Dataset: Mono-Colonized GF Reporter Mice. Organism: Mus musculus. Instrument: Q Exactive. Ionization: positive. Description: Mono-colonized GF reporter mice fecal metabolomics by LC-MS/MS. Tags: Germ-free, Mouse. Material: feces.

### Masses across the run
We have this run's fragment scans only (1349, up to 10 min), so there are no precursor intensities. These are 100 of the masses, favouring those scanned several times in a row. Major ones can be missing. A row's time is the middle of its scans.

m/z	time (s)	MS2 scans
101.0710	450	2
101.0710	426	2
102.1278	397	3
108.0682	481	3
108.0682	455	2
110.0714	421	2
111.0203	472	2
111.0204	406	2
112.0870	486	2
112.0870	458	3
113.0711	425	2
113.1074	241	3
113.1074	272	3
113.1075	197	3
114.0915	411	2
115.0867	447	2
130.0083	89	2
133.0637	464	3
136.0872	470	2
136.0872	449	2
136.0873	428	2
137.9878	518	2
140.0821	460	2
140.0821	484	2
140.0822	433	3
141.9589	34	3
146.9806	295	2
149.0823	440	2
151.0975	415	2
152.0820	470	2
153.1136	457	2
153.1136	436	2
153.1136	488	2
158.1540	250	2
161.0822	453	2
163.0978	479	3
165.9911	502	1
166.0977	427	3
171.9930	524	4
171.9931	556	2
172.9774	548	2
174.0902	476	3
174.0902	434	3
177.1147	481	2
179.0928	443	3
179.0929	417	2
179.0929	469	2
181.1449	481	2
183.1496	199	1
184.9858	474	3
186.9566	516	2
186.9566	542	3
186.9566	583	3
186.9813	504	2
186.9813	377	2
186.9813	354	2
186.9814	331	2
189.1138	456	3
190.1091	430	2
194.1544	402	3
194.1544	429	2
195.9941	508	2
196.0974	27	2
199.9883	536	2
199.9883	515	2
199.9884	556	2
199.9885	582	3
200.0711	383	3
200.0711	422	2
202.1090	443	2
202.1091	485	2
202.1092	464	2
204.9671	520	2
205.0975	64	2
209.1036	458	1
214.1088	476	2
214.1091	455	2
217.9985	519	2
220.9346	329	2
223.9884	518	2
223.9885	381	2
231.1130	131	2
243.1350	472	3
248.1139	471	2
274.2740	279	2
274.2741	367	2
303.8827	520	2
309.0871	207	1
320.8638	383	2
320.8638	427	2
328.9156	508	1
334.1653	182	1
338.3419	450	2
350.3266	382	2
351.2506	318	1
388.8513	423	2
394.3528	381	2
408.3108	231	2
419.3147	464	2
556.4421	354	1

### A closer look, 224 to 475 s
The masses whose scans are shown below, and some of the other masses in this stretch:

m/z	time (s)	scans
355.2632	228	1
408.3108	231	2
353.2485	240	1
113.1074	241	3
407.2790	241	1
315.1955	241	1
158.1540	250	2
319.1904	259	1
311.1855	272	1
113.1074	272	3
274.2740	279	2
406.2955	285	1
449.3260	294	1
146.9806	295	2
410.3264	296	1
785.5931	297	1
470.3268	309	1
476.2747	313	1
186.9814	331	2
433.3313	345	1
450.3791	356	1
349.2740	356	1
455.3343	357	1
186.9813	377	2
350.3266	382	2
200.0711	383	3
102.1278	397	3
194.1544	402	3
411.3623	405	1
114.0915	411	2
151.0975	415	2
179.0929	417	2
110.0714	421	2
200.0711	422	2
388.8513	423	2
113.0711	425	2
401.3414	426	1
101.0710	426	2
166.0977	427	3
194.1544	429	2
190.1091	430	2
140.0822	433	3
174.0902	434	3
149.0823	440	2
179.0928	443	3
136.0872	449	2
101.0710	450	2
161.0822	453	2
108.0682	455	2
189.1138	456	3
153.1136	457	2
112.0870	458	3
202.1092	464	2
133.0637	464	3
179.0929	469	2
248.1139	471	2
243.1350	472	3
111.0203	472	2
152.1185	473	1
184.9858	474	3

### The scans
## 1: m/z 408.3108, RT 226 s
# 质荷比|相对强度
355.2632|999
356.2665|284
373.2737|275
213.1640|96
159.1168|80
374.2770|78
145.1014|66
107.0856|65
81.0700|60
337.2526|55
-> [M+NH4]+ of C24H38O4; a weak lead is 7alpha-hydroxy-3-oxo-5beta-cholan-24-oate, CC(CCC(=O)O)C1CCC2C3C(O)CC4CC(=O)CCC4(C)C3CCC12C or something close to it. Estimated probability 0.69.
Peak assignments:
- m/z 81.0700 C6H9+
- m/z 107.0856 C8H11+
- m/z 145.1014 C11H13+
- m/z 159.1168 C12H15+
- m/z 213.1640 C16H21+
- m/z 337.2526 C24H33O+
- m/z 355.2632 C24H35O2+
- m/z 373.2737 C24H37O3+

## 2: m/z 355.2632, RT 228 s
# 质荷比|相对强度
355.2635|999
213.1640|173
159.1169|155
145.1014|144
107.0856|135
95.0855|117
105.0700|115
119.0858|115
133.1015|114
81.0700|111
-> Comes out with scan 1, and the two masses fit one molecule, C24H38O4, as [M+NH4]+ there and [M+H-2H2O]+ here. The ion is then C24H35O2+.
Peak assignments:
- m/z 81.0700 C6H9+
- m/z 95.0855 C7H11+
- m/z 105.0700 C8H9+
- m/z 107.0856 C8H11+
- m/z 119.0858 C9H11+
- m/z 133.1015 C10H13+
- m/z 145.1014 C11H13+
- m/z 159.1169 C12H15+
- m/z 213.1640 C16H21+
- m/z 355.2635 C24H35O2+ (precursor)

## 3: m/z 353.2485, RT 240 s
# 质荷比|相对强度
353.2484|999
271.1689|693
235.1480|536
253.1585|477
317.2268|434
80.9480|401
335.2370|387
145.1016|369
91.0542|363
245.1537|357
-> Composition C24H33O2+; not identified further. Estimated probability 0.97.
Peak assignments:
- m/z 91.0542 C7H7+
- m/z 145.1016 C11H13+
- m/z 235.1480 C18H19+
- m/z 245.1537 C16H21O2+
- m/z 253.1585 C18H21O+
- m/z 271.1689 C18H23O2+
- m/z 317.2268 C24H29+
- m/z 335.2370 C24H31O+
- m/z 353.2484 C24H33O2+ (precursor)

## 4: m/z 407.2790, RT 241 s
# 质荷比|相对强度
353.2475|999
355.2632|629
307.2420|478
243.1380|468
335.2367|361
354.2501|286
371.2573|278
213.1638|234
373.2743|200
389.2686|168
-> Formula C24H38O5, ion [M+H]+. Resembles 3-alpha-7-beta-12-keto (CC(CCC(=O)O)C1CCC2C3C(O)CC4CC(O)CCC4(C)C3CC(=O)C12C) but not peak for peak; possibly an isomer.
Peak assignments:
- m/z 213.1638 C16H21+
- m/z 307.2420 C23H31+
- m/z 335.2367 C24H31O+
- m/z 353.2475 C24H33O2+
- m/z 371.2573 C24H35O3+
- m/z 389.2686 C24H37O4+

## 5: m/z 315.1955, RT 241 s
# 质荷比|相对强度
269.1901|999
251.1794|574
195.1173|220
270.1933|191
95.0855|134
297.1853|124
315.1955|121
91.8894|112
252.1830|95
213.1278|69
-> Composition C20H27O3+; not identified further. Estimated probability 1.00. Class: Prenol lipids.
Peak assignments:
- m/z 95.0855 C7H11+
- m/z 195.1173 C15H15+
- m/z 213.1278 C15H17O+
- m/z 251.1794 C19H23+
- m/z 269.1901 C19H25O+
- m/z 297.1853 C20H25O2+
- m/z 315.1955 C20H27O3+ (precursor)

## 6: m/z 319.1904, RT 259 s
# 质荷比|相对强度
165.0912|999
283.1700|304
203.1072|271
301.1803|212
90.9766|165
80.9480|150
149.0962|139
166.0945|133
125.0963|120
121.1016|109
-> Likely formula C19H26O4 ([M+H]+, ion C19H27O4+). Estimated probability 0.85.
Chance of each structure for C19H26O4 [M+H]+:
- Cc1c(C)c2c(c(C)c1O)C=CC(C)(CCCC(C)C(=O)O)O2 (in silico) (11%)
- not listed (89%)
Peak assignments:
- m/z 121.1016 C9H13+
- m/z 125.0963 C8H13O+
- m/z 149.0962 C10H13O+
- m/z 165.0912 C10H13O2+
- m/z 203.1072 C13H15O2+
- m/z 283.1700 C19H23O2+
- m/z 301.1803 C19H25O3+

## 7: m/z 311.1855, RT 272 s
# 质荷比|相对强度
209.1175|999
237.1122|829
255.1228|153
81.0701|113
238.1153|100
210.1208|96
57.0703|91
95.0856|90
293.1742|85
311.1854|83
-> Best ion formula, uncertain: C17H27O5+. Estimated probability 0.83.
Peak assignments:
- m/z 57.0703 C4H9+
- m/z 81.0701 C6H9+
- m/z 95.0856 C7H11+
- m/z 209.1175 C12H17O3+
- m/z 237.1122 C13H17O4+
- m/z 255.1228 C13H19O5+
- m/z 293.1742 C17H25O4+
- m/z 311.1854 C17H27O5+ (precursor)

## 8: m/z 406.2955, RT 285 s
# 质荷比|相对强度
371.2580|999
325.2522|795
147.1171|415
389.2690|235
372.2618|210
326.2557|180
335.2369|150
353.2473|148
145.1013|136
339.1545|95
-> Likely formula C24H36O4 ([M+NH4]+, ion C24H40NO4+). Estimated probability 0.96.
Chance of each structure for C24H36O4 [M+NH4]+:
- 3,12-Diketocholanic acid, CC(CCC(=O)O)C1CCC2C3CCC4CC(=O)CCC4(C)C3CC(=O)C12C (45%)
- 3,7-Diketocholanic acid, CC(CCC(=O)O)C1CCC2C3C(=O)CC4CC(=O)CCC4(C)C3CCC12C (7%)
- not listed (48%)
Peak assignments:
- m/z 145.1013 C11H13+
- m/z 147.1171 C11H15+
- m/z 325.2522 C23H33O+
- m/z 335.2369 C24H31O+
- m/z 353.2473 C24H33O2+
- m/z 371.2580 C24H35O3+
- m/z 389.2690 C24H37O4+

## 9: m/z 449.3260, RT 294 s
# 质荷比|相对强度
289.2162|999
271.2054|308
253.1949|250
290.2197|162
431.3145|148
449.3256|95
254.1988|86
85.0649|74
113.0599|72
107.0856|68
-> Likely formula C27H44O5 ([M+H]+, ion C27H45O5+). Estimated probability 0.97.
Peak assignments:
- m/z 85.0649 C5H9O+
- m/z 107.0856 C8H11+
- m/z 113.0599 C6H9O2+
- m/z 271.2054 C19H27O+
- m/z 289.2162 C19H29O2+
- m/z 431.3145 C27H43O4+
- m/z 449.3256 C27H45O5+ (precursor)

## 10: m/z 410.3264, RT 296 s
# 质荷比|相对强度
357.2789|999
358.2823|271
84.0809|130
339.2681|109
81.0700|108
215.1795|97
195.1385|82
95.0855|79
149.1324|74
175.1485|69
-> Composition C24H44NO4+; not identified further. Estimated probability 1.00.
Peak assignments:
- m/z 81.0700 C6H9+
- m/z 95.0855 C7H11+
- m/z 149.1324 C11H17+
- m/z 175.1485 C13H19+
- m/z 195.1385 C12H19O2+
- m/z 215.1795 C16H23+
- m/z 339.2681 C24H35O+
- m/z 357.2789 C24H37O2+

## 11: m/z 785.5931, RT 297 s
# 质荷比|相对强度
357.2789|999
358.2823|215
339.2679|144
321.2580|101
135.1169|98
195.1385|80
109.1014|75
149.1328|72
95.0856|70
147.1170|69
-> Composition C48H81O8+; not identified further. Estimated probability 1.00.
Peak assignments:
- m/z 95.0856 C7H11+
- m/z 109.1014 C8H13+
- m/z 135.1169 C10H15+
- m/z 147.1170 C11H15+
- m/z 149.1328 C11H17+
- m/z 195.1385 C12H19O2+
- m/z 321.2580 C24H33+
- m/z 339.2679 C24H35O+
- m/z 357.2789 C24H37O2+

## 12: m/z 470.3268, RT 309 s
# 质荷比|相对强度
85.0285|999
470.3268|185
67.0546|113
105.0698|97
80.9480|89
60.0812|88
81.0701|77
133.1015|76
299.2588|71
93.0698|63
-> Composition C29H44NO4+; not identified further. Estimated probability 0.94. Class: Fatty Acyls.
Peak assignments:
- m/z 60.0812 C3H10N+
- m/z 67.0546 C5H7+
- m/z 81.0701 C6H9+
- m/z 85.0285 C4H5O2+
- m/z 93.0698 C7H9+
- m/z 105.0698 C8H9+
- m/z 133.1015 C10H13+
- m/z 299.2588 C18H35O3+
- m/z 470.3268 C29H44NO4+ (precursor)

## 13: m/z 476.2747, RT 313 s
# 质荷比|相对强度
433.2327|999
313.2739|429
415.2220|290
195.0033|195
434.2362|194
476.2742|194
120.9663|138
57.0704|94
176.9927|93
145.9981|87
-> Level 3: C21H44NO7P | [M+Na]+ | LPE 16:0 or isomer.
Peak assignments:
- m/z 57.0704 C4H9+
- m/z 145.9981 C2H6NNaO3P+
- m/z 176.9927 C3H7NaO5P+
- m/z 195.0033 C3H9NaO6P+
- m/z 313.2739 C19H37O3+
- m/z 415.2220 C19H37NaO6P+
- m/z 433.2327 C19H39NaO7P+
- m/z 476.2742 C21H44NNaO7P+ (precursor)

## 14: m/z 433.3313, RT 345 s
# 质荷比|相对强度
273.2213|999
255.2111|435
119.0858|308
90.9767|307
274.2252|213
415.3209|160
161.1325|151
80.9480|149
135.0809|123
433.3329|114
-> Likely formula C27H44O4 ([M+H]+, ion C27H45O4+). Estimated probability 0.94.
Chance of each structure for C27H44O4 [M+H]+:
- Barbourgenin, CC1C2C(CC3C4CCC5CC(O)CCC5(C)C4CCC32C)OC12CCC(CO)CO2 (6%)
- CC1COC(C2(O)OC3CC4C5CCC6CC(O)CCC6(C)C5CCC4(C)C3C2C)C1 (5%)
- not listed (89%)
Peak assignments:
- m/z 119.0858 C9H11+
- m/z 135.0809 C9H11O+
- m/z 161.1325 C12H17+
- m/z 255.2111 C19H27+
- m/z 273.2213 C19H29O+
- m/z 415.3209 C27H43O3+
- m/z 433.3329 C27H45O4+ (precursor)

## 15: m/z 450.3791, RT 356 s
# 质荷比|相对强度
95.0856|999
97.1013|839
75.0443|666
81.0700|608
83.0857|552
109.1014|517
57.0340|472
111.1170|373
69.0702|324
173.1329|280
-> Likely formula C24H48O6 ([M+NH4]+, ion C24H52NO6+). Estimated probability 0.95. Class: Fatty Acyls.
Peak assignments:
- m/z 57.0340 C3H5O+
- m/z 69.0702 C5H9+
- m/z 75.0443 C3H7O2+
- m/z 81.0700 C6H9+
- m/z 83.0857 C6H11+
- m/z 95.0856 C7H11+
- m/z 97.1013 C7H13+
- m/z 109.1014 C8H13+
- m/z 111.1170 C8H15+
- m/z 173.1329 C13H17+

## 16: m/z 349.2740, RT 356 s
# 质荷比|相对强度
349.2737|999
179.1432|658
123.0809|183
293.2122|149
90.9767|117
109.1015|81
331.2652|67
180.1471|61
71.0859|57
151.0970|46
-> Composition C22H37O3+; not identified further. Estimated probability 0.99.
Peak assignments:
- m/z 71.0859 C5H11+
- m/z 109.1015 C8H13+
- m/z 123.0809 C8H11O+
- m/z 179.1432 C12H19O+
- m/z 293.2122 C18H29O3+
- m/z 349.2737 C22H37O3+ (precursor)

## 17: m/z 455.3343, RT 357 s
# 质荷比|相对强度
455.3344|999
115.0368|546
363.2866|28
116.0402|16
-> Elutes with scan 15, and the two masses fit one molecule, C24H48O6, as [M+NH4]+ there and [M+Na]+ here. The ion is then C24H48NaO6+.
Peak assignments:
- m/z 115.0368 C3H8NaO3+
- m/z 363.2866 C21H40NaO3+
- m/z 455.3344 C24H48NaO6+ (precursor)

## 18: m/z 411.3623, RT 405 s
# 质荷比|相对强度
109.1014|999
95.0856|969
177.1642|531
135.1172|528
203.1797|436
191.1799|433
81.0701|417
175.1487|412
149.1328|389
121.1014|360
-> Composition C29H47O+; not identified further. Estimated probability 1.00.
Peak assignments:
- m/z 81.0701 C6H9+
- m/z 95.0856 C7H11+
- m/z 109.1014 C8H13+
- m/z 121.1014 C9H13+
- m/z 135.1172 C10H15+
- m/z 149.1328 C11H17+
- m/z 175.1487 C13H19+
- m/z 177.1642 C13H21+
- m/z 191.1799 C14H23+
- m/z 203.1797 C15H23+

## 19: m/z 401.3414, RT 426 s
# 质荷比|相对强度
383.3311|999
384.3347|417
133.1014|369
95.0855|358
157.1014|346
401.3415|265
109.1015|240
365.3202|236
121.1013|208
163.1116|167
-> Likely formula C27H44O2 ([M+H]+, ion C27H45O2+). Estimated probability 0.94.
Chance of each structure for C27H44O2 [M+H]+:
- alfacalcidol, C=C1C(=CC=C2CCCC3(C)C2CCC3C(C)CCCC(C)C)CC(O)CC1O (19%)
- CC(C)CCCC(C)C1CCC2C3CC(O)C4=CC(=O)CCC4(C)C3CCC12C (10%)
- C=C1CCC(O)CC1=CC=C1C(O)CCC2(C)C1CCC2C(C)CCCC(C)C (9%)
- CC(C)CCCC(C)C1CCC2C(=CC=C3CC(=O)C(C)C(O)C3)CCCC21C (7%)
- 7-Oxocholesterol, CC(C)CCCC(C)C1CCC2C3C(=O)C=C4CC(O)CCC4(C)C3CCC12C (7%)
- not listed (48%)
Peak assignments:
- m/z 95.0855 C7H11+
- m/z 109.1015 C8H13+
- m/z 121.1013 C9H13+
- m/z 133.1014 C10H13+
- m/z 157.1014 C12H13+
- m/z 163.1116 C11H15O+
- m/z 365.3202 C27H41+
- m/z 383.3311 C27H43O+
- m/z 401.3415 C27H45O2+ (precursor)

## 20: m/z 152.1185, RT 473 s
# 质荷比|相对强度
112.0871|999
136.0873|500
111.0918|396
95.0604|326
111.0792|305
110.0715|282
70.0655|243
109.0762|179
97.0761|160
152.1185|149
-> Composition C8H14N3+; not identified further. Estimated probability 1.00.
Peak assignments:
- m/z 70.0655 C4H8N+
- m/z 95.0604 C5H7N2+
- m/z 97.0761 C5H9N2+
- m/z 109.0762 C6H9N2+
- m/z 110.0715 C5H8N3+
- m/z 111.0918 C6H11N2+
- m/z 112.0871 C5H10N3+
- m/z 136.0873 C7H10N3+
- m/z 152.1185 C8H14N3+ (precursor)

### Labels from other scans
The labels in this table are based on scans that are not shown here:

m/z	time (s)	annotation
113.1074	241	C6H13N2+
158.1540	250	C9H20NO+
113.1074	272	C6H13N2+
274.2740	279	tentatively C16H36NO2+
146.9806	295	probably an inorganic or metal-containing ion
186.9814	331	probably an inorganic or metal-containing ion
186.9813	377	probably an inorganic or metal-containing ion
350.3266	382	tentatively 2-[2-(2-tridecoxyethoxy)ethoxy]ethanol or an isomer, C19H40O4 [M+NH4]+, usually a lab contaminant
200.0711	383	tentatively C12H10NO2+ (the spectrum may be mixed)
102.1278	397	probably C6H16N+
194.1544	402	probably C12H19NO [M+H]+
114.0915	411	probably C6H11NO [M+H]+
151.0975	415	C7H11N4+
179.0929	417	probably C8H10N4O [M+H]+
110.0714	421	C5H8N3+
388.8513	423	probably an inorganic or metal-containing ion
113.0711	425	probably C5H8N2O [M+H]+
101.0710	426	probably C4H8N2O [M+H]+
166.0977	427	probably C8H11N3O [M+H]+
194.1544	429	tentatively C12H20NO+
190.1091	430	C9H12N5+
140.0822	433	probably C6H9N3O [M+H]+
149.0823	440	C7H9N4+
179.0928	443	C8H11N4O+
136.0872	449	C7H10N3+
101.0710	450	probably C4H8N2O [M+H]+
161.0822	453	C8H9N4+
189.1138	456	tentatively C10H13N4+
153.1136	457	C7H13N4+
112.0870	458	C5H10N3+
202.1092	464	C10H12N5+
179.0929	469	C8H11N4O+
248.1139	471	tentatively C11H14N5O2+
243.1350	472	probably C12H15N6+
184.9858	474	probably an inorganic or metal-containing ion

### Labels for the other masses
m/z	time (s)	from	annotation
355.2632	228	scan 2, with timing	probably [M+H-2H2O]+ of the molecule that gives 408.3108 (tentatively 7alpha-hydroxy-3-oxo-5beta-cholan-24-oate or an isomer)
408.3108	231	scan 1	tentatively 7alpha-hydroxy-3-oxo-5beta-cholan-24-oate or an isomer, C24H38O4 [M+NH4]+
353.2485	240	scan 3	C24H33O2+
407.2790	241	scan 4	tentatively 3-alpha-7-beta-12-keto or an isomer, C24H38O5 [M+H]+
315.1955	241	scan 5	C20H27O3+
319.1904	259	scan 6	probably C19H26O4 [M+H]+
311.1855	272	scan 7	tentatively C17H27O5+
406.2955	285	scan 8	probably C24H36O4 [M+NH4]+
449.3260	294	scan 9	probably C27H44O5 [M+H]+
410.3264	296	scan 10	C24H44NO4+
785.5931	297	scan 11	C48H81O8+
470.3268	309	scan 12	C29H44NO4+
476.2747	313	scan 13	tentatively LPE 16:0 or an isomer, C21H44NO7P [M+Na]+
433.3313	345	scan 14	probably C27H44O4 [M+H]+
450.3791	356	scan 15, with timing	probably [M+NH4]+ of the molecule that gives 455.3343 (C24H48O6)
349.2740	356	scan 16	C22H37O3+
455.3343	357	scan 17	probably C24H48O6 [M+Na]+
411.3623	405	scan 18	C29H47O+
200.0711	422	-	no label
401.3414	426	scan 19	probably C27H44O2 [M+H]+
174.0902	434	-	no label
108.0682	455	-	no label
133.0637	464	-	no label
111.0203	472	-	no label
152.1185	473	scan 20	C8H14N3+

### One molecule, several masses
- At 231 s, 2 masses probably come from one molecule, tentatively 7alpha-hydroxy-3-oxo-5beta-cholan-24-oate or an isomer (C24H38O4): 408.3108 [M+NH4]+ and 355.2632 [M+H-2H2O]+.
- At 357 s, 2 masses probably come from one molecule, C24H48O6: 455.3343 [M+Na]+ and 450.3791 [M+NH4]+.